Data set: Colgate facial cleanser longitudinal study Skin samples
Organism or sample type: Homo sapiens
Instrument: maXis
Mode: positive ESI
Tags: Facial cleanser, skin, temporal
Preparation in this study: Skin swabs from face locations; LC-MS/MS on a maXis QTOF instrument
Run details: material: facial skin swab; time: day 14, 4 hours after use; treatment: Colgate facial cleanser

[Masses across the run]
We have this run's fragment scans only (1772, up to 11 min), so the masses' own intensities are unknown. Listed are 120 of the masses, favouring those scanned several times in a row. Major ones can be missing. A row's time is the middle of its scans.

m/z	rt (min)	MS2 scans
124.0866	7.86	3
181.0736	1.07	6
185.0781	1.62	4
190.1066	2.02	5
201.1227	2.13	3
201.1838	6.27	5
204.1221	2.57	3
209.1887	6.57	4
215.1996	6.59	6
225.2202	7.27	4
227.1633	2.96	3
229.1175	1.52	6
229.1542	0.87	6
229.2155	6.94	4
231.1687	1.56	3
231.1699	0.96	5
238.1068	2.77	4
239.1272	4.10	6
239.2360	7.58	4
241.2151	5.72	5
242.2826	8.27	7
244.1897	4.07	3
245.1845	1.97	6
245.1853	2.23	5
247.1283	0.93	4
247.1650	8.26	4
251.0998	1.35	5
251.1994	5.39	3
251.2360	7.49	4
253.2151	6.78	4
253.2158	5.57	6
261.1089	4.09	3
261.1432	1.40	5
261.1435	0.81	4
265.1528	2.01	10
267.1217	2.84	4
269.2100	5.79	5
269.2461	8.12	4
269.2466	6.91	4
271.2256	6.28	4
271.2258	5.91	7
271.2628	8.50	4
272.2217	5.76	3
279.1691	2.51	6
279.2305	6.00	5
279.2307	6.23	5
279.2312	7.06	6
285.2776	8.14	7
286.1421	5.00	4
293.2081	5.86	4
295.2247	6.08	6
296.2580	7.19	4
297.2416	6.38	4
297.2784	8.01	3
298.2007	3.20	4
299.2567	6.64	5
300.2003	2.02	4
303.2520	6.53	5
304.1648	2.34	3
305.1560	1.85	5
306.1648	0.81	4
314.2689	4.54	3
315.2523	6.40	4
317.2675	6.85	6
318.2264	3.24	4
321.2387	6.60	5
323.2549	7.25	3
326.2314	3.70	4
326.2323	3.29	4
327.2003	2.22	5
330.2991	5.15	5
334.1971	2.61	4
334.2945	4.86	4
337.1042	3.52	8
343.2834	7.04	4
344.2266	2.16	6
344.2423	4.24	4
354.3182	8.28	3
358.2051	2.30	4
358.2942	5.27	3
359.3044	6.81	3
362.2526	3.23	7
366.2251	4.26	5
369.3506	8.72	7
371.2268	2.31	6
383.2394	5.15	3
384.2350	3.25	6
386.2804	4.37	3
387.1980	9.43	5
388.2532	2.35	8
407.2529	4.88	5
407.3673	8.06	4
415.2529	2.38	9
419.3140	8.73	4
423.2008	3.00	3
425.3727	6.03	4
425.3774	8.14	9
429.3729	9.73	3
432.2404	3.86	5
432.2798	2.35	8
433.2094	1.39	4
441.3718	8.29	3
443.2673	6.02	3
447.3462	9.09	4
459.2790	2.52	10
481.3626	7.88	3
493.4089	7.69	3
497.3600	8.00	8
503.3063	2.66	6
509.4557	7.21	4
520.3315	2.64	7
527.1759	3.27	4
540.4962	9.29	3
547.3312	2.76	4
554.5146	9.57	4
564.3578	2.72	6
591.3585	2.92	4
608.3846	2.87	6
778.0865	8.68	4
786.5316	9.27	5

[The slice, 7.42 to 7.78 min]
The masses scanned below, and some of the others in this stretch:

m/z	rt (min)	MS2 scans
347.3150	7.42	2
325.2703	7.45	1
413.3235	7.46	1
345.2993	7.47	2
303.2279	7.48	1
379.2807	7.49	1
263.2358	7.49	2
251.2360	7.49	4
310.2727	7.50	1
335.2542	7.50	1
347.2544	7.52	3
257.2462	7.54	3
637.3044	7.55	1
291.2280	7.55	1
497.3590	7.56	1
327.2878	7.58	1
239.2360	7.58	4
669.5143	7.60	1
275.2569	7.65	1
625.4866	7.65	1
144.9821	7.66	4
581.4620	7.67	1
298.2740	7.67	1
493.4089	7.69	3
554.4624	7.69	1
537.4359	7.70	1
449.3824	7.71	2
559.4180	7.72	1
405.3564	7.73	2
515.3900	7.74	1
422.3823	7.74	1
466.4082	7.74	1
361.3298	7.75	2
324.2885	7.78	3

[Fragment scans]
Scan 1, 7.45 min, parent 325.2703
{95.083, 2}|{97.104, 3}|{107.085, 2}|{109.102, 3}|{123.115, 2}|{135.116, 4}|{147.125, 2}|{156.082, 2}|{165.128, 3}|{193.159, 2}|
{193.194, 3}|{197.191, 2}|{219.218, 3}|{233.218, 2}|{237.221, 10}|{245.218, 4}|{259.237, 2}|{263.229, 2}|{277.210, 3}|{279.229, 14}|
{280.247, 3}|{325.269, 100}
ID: Neutral losses: CH3NO to 280.247, C2H6O to 279.229. Fragments with one fitting formula: 147.125 C5H15N4O+, 109.102 C8H13+, 107.085 C8H11+.

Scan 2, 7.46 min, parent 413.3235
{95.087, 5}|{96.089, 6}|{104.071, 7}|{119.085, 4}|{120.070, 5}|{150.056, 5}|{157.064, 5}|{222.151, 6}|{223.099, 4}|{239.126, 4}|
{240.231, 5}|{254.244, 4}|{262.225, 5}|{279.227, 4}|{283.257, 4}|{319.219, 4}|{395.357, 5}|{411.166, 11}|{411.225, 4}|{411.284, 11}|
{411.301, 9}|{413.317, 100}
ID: Fragments with one fitting formula: 119.085 C9H11+, 104.071 C4H10NO2+.

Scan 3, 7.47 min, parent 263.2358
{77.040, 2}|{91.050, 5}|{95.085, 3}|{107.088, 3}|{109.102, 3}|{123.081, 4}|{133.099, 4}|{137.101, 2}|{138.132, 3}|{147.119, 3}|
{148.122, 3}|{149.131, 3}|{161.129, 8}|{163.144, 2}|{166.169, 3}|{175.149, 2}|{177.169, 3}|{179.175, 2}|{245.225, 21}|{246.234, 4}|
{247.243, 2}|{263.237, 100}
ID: Ion formula C18H31O+; adduct and structure open.

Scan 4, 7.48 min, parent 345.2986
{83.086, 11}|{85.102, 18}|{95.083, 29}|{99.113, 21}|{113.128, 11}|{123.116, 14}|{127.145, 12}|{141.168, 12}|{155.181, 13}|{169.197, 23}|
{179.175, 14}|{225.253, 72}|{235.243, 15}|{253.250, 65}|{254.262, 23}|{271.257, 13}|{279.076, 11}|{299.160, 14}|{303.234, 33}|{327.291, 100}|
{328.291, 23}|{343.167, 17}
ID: Tentatively the lipid MG 17:0 (C20H40O4, [M+H]+).

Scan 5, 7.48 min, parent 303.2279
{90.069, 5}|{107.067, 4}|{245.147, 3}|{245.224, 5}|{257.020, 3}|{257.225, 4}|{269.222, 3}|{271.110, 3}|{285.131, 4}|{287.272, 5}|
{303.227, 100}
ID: Ion formula C18H32NaO2+; adduct and structure open. Another ion of the same compound would help confirm this.

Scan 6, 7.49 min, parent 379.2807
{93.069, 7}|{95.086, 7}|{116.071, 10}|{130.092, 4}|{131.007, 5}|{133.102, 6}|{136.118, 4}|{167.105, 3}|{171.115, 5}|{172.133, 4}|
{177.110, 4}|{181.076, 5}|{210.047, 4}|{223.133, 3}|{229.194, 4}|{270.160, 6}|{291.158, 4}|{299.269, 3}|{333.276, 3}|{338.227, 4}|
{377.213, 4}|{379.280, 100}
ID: Ion formula C21H40NaO4+; adduct and structure open. Another ion of the same compound would help confirm this.

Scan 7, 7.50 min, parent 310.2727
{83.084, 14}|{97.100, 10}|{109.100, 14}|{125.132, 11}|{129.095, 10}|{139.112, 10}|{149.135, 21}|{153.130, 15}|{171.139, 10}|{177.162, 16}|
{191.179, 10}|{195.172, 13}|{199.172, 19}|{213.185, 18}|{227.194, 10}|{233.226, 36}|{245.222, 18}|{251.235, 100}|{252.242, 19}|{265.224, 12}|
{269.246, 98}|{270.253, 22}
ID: Ion formula C19H36NO2+; adduct and structure open. A better scan would help confirm this. (p = 0.97).
Fragment ions:
  269.246 C17H33O2+ loss of C2H3N
  251.235 C17H31O+ loss of C2H5NO
  233.226 C17H29+ loss of C2H7NO2
  213.185 C13H25O2+ loss of C6H11N
  191.179 C14H23+
  139.112 C9H15O+
  125.132 C9H17+
  109.100 C8H13+
  97.100 C7H13+
  83.084 C6H11+

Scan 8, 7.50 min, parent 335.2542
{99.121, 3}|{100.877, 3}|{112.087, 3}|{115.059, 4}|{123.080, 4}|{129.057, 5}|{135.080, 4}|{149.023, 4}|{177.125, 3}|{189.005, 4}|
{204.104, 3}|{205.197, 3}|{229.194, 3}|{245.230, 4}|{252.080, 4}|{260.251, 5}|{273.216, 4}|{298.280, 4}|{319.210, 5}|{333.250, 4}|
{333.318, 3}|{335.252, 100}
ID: Ion formula C19H36NaO3+; adduct and structure open. Another ion of the same compound would help confirm this.

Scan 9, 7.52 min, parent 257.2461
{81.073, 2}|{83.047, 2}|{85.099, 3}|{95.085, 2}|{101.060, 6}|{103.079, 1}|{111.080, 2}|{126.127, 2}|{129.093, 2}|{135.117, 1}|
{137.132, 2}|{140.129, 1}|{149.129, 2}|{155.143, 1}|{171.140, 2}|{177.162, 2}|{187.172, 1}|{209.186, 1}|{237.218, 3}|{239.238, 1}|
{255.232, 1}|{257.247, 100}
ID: Ion formula C16H33O2+; adduct and structure open.

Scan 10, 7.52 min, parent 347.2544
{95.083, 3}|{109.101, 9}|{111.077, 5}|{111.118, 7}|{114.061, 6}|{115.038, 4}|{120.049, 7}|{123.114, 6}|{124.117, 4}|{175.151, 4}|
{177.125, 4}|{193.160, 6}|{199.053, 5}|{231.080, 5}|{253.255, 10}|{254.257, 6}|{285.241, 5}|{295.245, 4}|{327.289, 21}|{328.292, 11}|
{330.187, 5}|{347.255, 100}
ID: Ion formula C20H36NaO3+; adduct and structure open. Another ion of the same compound would help confirm this.

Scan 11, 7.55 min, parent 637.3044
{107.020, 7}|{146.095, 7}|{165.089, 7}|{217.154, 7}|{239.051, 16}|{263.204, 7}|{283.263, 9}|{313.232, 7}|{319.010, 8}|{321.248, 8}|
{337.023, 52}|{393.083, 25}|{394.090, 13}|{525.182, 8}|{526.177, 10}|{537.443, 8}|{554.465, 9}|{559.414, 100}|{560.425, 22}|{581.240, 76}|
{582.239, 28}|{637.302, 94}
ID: Neutral losses: C4H8 to 581.240.

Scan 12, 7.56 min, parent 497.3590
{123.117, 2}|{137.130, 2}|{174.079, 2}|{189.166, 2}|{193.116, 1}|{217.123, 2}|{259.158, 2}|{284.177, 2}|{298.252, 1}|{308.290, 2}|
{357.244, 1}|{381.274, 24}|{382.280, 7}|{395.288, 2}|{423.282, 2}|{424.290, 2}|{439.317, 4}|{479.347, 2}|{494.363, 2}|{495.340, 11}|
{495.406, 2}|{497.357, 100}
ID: Ion formula probably C30H50NaO4+. (p = 0.54).
Fragment ions:
  497.357 C30H50NaO4+ precursor
  479.347 C30H48NaO3+ loss of H2O
  395.288 C25H40NaO2+
  381.274 C24H38NaO2+
  357.244 C23H33O3+
  217.123 C14H17O2+
  123.117 C9H15+

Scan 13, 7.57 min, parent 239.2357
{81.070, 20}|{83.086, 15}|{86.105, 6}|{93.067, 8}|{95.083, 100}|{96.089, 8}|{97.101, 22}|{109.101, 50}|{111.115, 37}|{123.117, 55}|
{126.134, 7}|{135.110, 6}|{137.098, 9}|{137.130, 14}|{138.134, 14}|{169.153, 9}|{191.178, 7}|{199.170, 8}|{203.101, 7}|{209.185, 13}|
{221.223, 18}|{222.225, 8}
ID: Fragments with one fitting formula: 123.117 C9H15+, 109.101 C8H13+, 97.101 C7H13+, 83.086 C6H11+, 81.070 C6H9+.

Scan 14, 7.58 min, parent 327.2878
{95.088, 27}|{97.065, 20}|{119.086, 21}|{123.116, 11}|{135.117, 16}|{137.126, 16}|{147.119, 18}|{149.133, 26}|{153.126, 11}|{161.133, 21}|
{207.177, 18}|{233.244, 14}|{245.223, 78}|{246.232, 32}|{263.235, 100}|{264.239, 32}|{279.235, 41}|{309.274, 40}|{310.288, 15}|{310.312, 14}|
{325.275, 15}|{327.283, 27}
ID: Ion formula probably C20H39O3+. A better scan would help confirm this.

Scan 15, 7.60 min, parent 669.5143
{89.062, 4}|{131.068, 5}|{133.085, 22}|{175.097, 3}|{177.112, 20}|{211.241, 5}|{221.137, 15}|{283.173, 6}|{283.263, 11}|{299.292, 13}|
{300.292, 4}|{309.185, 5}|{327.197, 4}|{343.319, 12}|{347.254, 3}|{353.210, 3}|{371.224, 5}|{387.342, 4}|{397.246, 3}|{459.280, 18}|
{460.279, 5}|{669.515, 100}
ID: C35H73O11+; most likely C35H72O11 as [M+H]+. No structure assigned. (p = 0.88). Class: Organooxygen compounds.
Structure candidates for C35H72O11 [M+H]+, most likely first:
  CCCCCCCCCCCCCCCOCCOCCOCCOCCOCCOCCOCCOCCOCCOCCO (0.37)
  none of these (0.63)
Fragment ions:
  669.515 C35H73O11+ precursor
  459.280 C20H43O11+
  371.224 C16H35O9+
  343.319 C21H43O3+
  327.197 C21H27O3+
  309.185 C21H25O2+
  299.292 C19H39O2+
  283.263 C18H35O2+
  283.173 C12H27O7+
  221.137 C10H21O5+
  211.241 C15H31+
  177.112 C8H17O4+
  175.097 C8H15O4+
  133.085 C6H13O3+

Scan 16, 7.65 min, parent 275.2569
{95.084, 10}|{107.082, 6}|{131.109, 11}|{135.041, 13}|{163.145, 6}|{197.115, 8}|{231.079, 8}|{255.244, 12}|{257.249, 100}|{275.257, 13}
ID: Ion formula probably C16H35O3+. A better scan would help confirm this. (p = 0.71).
Fragment ions:
  275.257 C16H35O3+ precursor
  257.249 C16H33O2+ loss of H2O

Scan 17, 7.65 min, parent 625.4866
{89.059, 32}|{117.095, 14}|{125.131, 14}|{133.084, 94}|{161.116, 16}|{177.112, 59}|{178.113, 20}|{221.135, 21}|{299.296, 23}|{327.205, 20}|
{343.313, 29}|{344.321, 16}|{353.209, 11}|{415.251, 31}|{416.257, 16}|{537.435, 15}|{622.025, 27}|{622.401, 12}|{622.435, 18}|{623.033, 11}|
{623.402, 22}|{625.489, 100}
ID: Ion formula probably C33H69O10+. (p = 0.70).
Structure candidates for C33H68O10 [M+H]+, most likely first:
  CCCCCCCCCCCCCCCOCCOCCOCCOCCOCCOCCOCCOCCOCCO (0.15)
  CCCCCCCCCCCCCOCCC(C)OCCOCCOCCOCCOCCOCCOCCOCCO (0.03)
  CC(C)(C)OCCCCCCCCCCCCCOCCOCCOCCOCCOCCOCCOCCOCCO (0.03)
  none of these (0.79)
Fragment ions:
  625.489 C33H69O10+ precursor
  537.435 C29H61O8+ loss of C4H8O2
  415.251 C18H39O10+
  299.296 C19H39O2+
  177.112 C8H17O4+
  161.116 C8H17O3+
  133.084 C6H13O3+
  125.131 C9H17+
  89.059 C4H9O2+

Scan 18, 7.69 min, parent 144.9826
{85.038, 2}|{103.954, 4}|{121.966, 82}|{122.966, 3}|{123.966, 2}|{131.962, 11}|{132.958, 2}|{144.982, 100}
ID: Ion formula probably C5H2N2NaS+. A better scan would help confirm this.

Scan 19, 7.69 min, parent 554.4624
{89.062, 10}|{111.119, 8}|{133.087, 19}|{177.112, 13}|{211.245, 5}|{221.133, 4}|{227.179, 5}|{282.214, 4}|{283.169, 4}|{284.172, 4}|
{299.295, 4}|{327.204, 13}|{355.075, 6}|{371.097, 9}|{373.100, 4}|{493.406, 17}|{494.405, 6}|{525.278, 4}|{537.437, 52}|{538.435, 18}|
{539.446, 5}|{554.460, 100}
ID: Tentatively CCCCCCCCCCCCCCCOCCOCCOCCOCCOCCOCCOCCO or a related isomer (C29H60O8, [M+NH4]+). (p = 0.61).
Fragment ions:
  554.460 C29H64NO8+ precursor
  537.437 C29H61O8+ loss of NH3
  494.405 C26H56NO7+ loss of C3H8O
  493.406 C27H57O7+ loss of C2H7NO
  299.295 C19H39O2+
  284.172 C11H26NO7+
  227.179 C17H23+

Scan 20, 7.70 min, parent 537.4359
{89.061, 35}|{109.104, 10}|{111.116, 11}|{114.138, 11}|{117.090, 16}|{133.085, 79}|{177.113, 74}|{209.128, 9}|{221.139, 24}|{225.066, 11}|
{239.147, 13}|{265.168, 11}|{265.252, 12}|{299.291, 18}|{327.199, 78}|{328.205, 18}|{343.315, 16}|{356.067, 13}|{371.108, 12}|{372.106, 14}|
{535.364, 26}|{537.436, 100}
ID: Comes out with scan 19, and together they fit one molecule, C29H60O8, as [M+NH4]+ there and [M+H]+ here. That would make the ion C29H61O8+.
Structure candidates for C29H60O8 [M+H]+, most likely first:
  CCCCCCCCCCCCCCCOCCOCCOCCOCCOCCOCCOCCO (0.08)
  CCCCCCCCC(CCCCCC)OCCOCCOCCOCCOCCOCCOCCO (0.06)
  CC(C)(C)OCCCCCCCCCCCCCOCCOCCOCCOCCOCCOCCO (0.05)
  none of these (0.81)
Fragment ions:
  537.436 C29H61O8+ precursor
  327.199 C14H31O8+
  265.252 C18H33O+
  239.147 C10H23O6+
  117.090 C6H13O2+
  111.116 C8H15+

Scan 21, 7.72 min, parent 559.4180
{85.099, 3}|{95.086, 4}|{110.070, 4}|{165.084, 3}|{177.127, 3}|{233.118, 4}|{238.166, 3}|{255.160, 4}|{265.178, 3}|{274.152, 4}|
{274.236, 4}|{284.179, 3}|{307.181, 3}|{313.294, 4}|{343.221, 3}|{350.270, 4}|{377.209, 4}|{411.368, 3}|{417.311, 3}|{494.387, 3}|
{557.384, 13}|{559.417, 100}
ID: Elutes with scan 19, and together they fit one molecule, C29H60O8, as [M+NH4]+ there and [M+Na]+ here. So this ion is probably C29H60NaO8+.

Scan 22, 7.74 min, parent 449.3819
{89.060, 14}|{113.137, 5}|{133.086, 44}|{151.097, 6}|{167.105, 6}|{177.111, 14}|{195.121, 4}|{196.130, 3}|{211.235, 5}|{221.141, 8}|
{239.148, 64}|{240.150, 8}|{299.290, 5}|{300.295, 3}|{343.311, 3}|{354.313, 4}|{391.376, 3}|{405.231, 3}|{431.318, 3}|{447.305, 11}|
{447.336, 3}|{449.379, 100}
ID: Tentatively CCCCCCCCCCCCCCCOCCOCCOCCOCCOCCO or a related isomer (C25H52O6, [M+H]+). (p = 0.53). Class: Organooxygen compounds.
Fragment ions:
  449.379 C25H53O6+ precursor
  239.148 C10H23O6+
  151.097 C6H15O4+

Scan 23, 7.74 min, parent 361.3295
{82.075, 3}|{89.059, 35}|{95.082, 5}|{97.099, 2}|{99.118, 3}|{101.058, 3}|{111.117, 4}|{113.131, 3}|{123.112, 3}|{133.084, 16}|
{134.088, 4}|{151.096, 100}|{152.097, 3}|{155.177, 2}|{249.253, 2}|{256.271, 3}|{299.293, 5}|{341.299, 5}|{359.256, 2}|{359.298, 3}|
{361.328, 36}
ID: Tentatively 2-[2-(2-pentadecoxyethoxy)ethoxy]ethanol, CCCCCCCCCCCCCCCOCCOCCOCCO or a related isomer (C21H44O4, [M+H]+). (p = 0.65). Class: Organooxygen compounds.
Fragment ions:
  361.328 C21H45O4+ precursor
  299.293 C19H39O2+ loss of C2H6O2
  151.096 C6H15O4+

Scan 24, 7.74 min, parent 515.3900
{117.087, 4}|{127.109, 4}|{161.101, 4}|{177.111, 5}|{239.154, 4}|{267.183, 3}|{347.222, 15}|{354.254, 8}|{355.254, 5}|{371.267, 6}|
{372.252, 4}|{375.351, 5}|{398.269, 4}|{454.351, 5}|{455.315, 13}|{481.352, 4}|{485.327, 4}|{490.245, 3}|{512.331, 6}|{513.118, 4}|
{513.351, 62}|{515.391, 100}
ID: Ion formula probably C27H56NaO7+. Another ion of the same compound would help confirm this.

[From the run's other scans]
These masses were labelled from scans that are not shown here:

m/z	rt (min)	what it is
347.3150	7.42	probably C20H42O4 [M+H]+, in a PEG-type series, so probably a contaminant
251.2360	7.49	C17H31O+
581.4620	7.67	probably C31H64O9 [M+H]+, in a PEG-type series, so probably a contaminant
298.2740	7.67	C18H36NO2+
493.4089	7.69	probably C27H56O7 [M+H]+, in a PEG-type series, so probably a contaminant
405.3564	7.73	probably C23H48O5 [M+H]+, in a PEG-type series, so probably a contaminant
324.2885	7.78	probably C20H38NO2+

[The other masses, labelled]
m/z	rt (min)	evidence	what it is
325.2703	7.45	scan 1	unknown
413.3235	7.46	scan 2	unknown
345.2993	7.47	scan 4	tentatively MG 17:0, C20H40O4 [M+H]+
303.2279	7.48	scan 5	probably C18H32NaO2+
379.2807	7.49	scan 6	probably C21H40NaO4+
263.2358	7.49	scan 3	probably C18H31O+
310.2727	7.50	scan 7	probably C19H36NO2+
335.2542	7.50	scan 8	probably C19H36NaO3+
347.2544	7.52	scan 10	probably C20H36NaO3+
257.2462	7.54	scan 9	probably C16H33O2+
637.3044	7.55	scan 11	unknown
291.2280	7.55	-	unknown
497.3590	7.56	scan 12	tentatively C30H50NaO4+
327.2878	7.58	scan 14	tentatively C20H39O3+
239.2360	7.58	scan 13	unknown
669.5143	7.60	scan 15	probably C35H72O11 [M+H]+, in a PEG-type series, so probably a contaminant
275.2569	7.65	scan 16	tentatively C16H35O3+
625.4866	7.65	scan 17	tentatively C33H69O10+, in a PEG-type series, so probably a contaminant
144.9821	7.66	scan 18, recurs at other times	tentatively C5H2N2NaS+ (perhaps background, or a peak's tail)
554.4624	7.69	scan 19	tentatively CCCCCCCCCCCCCCCOCCOCCOCCOCCOCCOCCOCCO or an isomer, C29H60O8 [M+NH4]+, usually a lab contaminant
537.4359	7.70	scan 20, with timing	probably [M+H]+ of the molecule that gives 554.4624 (tentatively CCCCCCCCCCCCCCCOCCOCCOCCOCCOCCOCCOCCO or an isomer), usually a lab contaminant
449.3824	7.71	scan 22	tentatively CCCCCCCCCCCCCCCOCCOCCOCCOCCOCCO or an isomer, C25H52O6 [M+H]+, usually a lab contaminant
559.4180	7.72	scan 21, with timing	probably [M+Na]+ of the molecule that gives 554.4624 (tentatively CCCCCCCCCCCCCCCOCCOCCOCCOCCOCCOCCOCCO or an isomer), usually a lab contaminant
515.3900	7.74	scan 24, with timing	probably [M+Na]+ of the molecule that gives 493.4089 (C27H56O7), in a PEG-type series, so probably a contaminant
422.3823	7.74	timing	probably [M+NH4]+ of the molecule that gives 405.3564 (C23H48O5), in a PEG-type series, so probably a contaminant
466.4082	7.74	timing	probably [M+NH4]+ of the molecule that gives 449.3824 (tentatively CCCCCCCCCCCCCCCOCCOCCOCCOCCOCCO or an isomer), usually a lab contaminant
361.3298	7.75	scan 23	tentatively 2-[2-(2-pentadecoxyethoxy)ethoxy]ethanol or an isomer, C21H44O4 [M+H]+, usually a lab contaminant

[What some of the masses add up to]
- At 7.69 min, 2 masses probably come from one molecule, C27H56O7, in a PEG-type series, so probably a contaminant: 493.4089 [M+H]+ and 515.3900 [M+Na]+.
- At 7.69 min, 3 masses probably come from one molecule, tentatively CCCCCCCCCCCCCCCOCCOCCOCCOCCOCCOCCOCCO or an isomer (C29H60O8), usually a lab contaminant: 554.4624 [M+NH4]+, 537.4359 [M+H]+ and 559.4180 [M+Na]+.
- At 7.71 min, 2 masses probably come from one molecule, tentatively CCCCCCCCCCCCCCCOCCOCCOCCOCCOCCO or an isomer (C25H52O6), usually a lab contaminant: 449.3824 [M+H]+ and 466.4082 [M+NH4]+.
- At 7.73 min, 2 masses probably come from one molecule, C23H48O5, in a PEG-type series, so probably a contaminant: 405.3564 [M+H]+ and 422.3823 [M+NH4]+.